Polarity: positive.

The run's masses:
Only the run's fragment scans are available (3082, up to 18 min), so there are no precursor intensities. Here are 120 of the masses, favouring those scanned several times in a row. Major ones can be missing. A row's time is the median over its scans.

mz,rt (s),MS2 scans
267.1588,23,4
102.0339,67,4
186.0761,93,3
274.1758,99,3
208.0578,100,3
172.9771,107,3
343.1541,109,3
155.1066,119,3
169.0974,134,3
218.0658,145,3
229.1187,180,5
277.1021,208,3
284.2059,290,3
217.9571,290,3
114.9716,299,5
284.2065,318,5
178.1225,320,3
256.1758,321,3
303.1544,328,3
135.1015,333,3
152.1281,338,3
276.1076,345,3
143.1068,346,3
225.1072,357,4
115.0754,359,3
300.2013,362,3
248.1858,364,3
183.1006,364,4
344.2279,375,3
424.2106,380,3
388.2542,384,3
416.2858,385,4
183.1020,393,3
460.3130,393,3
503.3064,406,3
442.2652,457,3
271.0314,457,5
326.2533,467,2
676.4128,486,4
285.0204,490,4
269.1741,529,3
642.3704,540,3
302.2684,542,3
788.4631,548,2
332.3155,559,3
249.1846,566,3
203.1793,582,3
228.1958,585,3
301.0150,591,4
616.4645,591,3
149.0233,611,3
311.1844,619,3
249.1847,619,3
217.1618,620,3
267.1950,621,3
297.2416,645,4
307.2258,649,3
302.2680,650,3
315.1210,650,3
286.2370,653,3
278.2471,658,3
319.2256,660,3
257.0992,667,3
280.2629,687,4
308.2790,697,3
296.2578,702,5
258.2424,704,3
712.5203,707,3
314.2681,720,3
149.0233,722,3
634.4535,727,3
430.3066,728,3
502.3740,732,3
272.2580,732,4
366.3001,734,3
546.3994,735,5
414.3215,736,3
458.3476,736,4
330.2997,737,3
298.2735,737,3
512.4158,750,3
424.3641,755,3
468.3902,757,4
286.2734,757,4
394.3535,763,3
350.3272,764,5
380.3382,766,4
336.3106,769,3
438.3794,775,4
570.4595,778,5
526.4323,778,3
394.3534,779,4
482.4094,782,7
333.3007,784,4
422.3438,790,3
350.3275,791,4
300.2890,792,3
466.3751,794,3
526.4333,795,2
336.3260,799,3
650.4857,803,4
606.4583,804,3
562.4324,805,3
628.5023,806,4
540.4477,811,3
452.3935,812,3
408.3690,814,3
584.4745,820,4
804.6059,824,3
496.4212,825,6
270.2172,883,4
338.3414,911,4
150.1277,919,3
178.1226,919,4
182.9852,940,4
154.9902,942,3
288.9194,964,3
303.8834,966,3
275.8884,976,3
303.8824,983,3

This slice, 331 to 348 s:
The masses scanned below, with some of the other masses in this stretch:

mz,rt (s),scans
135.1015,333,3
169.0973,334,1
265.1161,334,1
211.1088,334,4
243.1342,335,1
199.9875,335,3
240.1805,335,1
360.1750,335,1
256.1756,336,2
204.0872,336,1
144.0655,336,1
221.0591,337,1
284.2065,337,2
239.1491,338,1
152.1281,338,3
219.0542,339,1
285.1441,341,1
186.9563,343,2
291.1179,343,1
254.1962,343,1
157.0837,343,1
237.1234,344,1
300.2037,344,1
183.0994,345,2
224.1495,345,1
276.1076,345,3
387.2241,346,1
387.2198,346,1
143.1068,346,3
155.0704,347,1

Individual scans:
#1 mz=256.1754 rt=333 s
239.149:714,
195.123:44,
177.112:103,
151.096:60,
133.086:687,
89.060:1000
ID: Assigned ions: 239.149 C10H23O6+, 133.086 C6H13O3+, 89.060 C4H9O2+. C10H22O6, seen as [M+NH4]+; assigned to pentaethylene glycol, OCCOCCOCCOCCOCCO. Confidence 0.91.
Structure candidates for C10H22O6 [M+NH4]+, most likely first: 0.91 pentaethylene glycol, OCCOCCOCCOCCOCCO; 0.09 other

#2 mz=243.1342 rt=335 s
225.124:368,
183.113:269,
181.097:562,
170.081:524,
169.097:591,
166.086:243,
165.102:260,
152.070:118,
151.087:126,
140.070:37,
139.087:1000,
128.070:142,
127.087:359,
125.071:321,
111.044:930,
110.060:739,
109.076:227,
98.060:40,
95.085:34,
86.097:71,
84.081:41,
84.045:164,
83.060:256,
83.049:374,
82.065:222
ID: Tentative composition C11H19N2O4+. This spectrum alone may not be enough to confirm it. Confidence 0.58.

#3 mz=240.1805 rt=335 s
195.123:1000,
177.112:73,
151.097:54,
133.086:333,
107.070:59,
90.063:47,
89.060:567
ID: Likely 3,6,9,12-Tetraoxatetradecan-1-ol, CCOCCOCCOCCOCCO (C10H22O5, [M+NH4]+). Confidence 0.73.
Structure candidates for C10H22O5 [M+NH4]+, most likely first: 0.73 3,6,9,12-Tetraoxatetradecan-1-ol, CCOCCOCCOCCOCCO; 0.27 other

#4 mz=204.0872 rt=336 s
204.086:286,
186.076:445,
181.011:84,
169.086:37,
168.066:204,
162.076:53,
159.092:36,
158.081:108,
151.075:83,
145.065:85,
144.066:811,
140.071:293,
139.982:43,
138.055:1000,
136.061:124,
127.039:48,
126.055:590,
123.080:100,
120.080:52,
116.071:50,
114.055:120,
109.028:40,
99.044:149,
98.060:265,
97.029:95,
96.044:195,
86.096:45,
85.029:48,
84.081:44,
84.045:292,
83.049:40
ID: Assigned product ions: 186.076 C8H12NO4+, 144.066 C6H10NO3+, 138.055 C7H8NO2+, 126.055 C6H8NO2+. Composition C8H14NO5+; not identified further. Confidence 1.00.

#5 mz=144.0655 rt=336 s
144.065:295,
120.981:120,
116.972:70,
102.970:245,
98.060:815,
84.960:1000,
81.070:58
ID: Composition C6H10NO3+; not identified further. Some main peaks are unassigned, so the spectrum may be mixed.

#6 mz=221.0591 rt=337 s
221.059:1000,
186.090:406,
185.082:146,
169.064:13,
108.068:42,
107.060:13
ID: C10H10ClN4+; most likely C10H9ClN4 as [M+H]+. No structure assigned. Confidence 0.98.
Structure candidates for C10H9ClN4 [M+H]+, most likely first: 0.15 4-N-(6-chloropyridazin-3-yl)benzene-1,4-diamine, Nc1ccc(Nc2ccc(Cl)nn2)cc1; 0.04 4-N-(5-chloropyrimidin-2-yl)benzene-1,4-diamine, Nc1ccc(Nc2ncc(Cl)cn2)cc1; 0.03 Nc1ccc(Nc2nccc(Cl)n2)cc1 (in silico); 0.78 other

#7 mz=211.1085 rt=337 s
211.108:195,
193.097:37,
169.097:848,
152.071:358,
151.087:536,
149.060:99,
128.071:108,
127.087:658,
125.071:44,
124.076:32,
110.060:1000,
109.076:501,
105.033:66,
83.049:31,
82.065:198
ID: Composition C10H15N2O3+; not identified further. Confidence 0.99.

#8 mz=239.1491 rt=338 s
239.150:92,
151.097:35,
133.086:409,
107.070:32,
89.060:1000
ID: Assigned product ions: 133.086 C6H13O3+, 89.060 C4H9O2+. Composition C10H23O6+; not identified further. Confidence 1.00. Likely class: Organooxygen compounds. May be an in-source fragment.

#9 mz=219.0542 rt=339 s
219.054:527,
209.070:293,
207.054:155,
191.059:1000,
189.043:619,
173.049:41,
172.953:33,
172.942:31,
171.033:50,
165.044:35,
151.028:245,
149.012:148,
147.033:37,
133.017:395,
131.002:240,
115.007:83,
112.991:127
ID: Probably not a sample metabolite as such: calcium adduct ion, CaC7H15O5+. Confidence 0.96.

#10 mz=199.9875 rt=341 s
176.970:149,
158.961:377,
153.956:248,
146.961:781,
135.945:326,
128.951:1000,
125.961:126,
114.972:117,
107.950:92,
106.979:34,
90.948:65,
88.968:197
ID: Likely inorganic or metal-containing ion. Confidence 0.80.

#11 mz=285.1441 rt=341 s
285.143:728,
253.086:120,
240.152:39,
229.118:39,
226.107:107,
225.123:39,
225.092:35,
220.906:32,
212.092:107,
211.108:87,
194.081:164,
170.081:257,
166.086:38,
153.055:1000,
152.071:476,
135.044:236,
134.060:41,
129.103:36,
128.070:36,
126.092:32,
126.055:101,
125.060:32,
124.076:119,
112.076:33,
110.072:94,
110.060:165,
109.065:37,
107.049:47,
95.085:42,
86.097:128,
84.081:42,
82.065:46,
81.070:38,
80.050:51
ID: Tentative composition C13H21N2O5+. Confidence 0.59.

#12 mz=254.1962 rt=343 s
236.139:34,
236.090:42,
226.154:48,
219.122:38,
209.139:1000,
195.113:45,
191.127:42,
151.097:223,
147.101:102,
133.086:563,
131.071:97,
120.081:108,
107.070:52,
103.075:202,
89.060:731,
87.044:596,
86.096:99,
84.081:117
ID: Tentative composition C11H28NO5+. Confidence 0.69.

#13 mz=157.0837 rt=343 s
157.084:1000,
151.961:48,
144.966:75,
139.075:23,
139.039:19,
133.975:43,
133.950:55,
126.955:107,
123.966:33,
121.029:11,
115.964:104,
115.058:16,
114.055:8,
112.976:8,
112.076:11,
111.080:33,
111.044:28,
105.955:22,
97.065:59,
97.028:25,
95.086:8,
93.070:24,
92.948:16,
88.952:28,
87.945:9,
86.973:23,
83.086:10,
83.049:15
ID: Composition C6H14NaO3+; not identified further. Another ion of the same compound would help confirm this.

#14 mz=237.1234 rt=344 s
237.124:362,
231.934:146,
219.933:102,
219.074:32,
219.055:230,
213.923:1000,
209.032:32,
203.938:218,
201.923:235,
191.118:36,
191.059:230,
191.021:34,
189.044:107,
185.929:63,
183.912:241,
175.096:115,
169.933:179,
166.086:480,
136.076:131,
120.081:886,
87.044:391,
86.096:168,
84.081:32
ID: Fragments: 166.086 C9H12NO2+, 136.076 C8H10NO+, 120.081 C8H10N+, 87.044 C4H7O2+, 86.096 C5H12N+. C12H17N2O3+; most likely C12H16N2O3 as [M+H]+. No structure assigned.

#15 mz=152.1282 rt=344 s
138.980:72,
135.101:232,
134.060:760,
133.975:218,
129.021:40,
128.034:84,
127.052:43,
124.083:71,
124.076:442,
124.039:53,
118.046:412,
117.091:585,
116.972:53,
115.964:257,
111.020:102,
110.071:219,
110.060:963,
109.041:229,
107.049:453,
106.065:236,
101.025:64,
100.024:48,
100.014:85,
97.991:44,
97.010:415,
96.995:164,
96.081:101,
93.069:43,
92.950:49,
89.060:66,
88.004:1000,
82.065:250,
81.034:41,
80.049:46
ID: Composition C6H18NO3+; not identified further. A better scan would help confirm this.

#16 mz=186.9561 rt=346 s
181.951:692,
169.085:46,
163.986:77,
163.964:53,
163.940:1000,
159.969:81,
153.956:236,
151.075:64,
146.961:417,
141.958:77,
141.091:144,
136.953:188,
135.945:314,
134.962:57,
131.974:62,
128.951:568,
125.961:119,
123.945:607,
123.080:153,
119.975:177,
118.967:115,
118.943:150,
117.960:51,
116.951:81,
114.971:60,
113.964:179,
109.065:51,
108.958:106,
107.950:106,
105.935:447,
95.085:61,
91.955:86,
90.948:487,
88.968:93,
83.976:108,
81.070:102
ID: Likely inorganic or metal-containing ion. Confidence 0.80.

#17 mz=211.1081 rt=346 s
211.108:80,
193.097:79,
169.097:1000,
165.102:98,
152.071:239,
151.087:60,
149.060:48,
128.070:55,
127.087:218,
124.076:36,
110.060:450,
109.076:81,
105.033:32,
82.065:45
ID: Composition C10H15N2O3+; not identified further. Confidence 0.99.

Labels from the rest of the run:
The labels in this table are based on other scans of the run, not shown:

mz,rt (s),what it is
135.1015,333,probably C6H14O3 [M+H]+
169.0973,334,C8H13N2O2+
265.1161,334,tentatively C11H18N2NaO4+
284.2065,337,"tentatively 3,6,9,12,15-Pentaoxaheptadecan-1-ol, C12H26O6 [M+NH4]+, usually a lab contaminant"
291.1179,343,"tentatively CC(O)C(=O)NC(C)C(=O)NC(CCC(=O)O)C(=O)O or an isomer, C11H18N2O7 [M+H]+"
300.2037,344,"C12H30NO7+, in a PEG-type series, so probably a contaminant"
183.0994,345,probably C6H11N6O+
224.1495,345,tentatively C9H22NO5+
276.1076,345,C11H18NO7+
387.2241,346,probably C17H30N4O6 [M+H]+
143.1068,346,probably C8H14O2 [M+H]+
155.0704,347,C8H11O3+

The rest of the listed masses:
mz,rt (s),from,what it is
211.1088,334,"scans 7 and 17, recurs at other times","C10H15N2O3+ (perhaps background, or a peak's tail)"
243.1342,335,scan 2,tentatively C11H19N2O4+
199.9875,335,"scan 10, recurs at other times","probably an inorganic or metal-containing ion (perhaps background, or a peak's tail)"
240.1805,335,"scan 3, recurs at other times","likely 3,6,9,12-Tetraoxatetradecan-1-ol, C10H22O5 [M+NH4]+, usually a lab contaminant (perhaps background, or a peak's tail)"
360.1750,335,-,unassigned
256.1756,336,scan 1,"pentaethylene glycol, C10H22O6 [M+NH4]+, usually a lab contaminant"
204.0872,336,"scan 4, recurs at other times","C8H14NO5+ (perhaps background, or a peak's tail)"
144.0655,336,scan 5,probably C6H10NO3+ (the spectrum may be mixed)
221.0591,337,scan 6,probably C10H9ClN4 [M+H]+
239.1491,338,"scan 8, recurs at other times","C10H23O6+ (perhaps background, or a peak's tail)"
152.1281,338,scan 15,probably C6H18NO3+
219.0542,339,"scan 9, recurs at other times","probably a calcium adduct ion (perhaps background, or a peak's tail)"
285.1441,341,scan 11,tentatively C13H21N2O5+
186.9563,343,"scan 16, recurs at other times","probably an inorganic or metal-containing ion (perhaps background, or a peak's tail)"
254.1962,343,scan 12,tentatively C11H28NO5+
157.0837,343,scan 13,probably C6H14NaO3+
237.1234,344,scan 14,probably C12H16N2O3 [M+H]+
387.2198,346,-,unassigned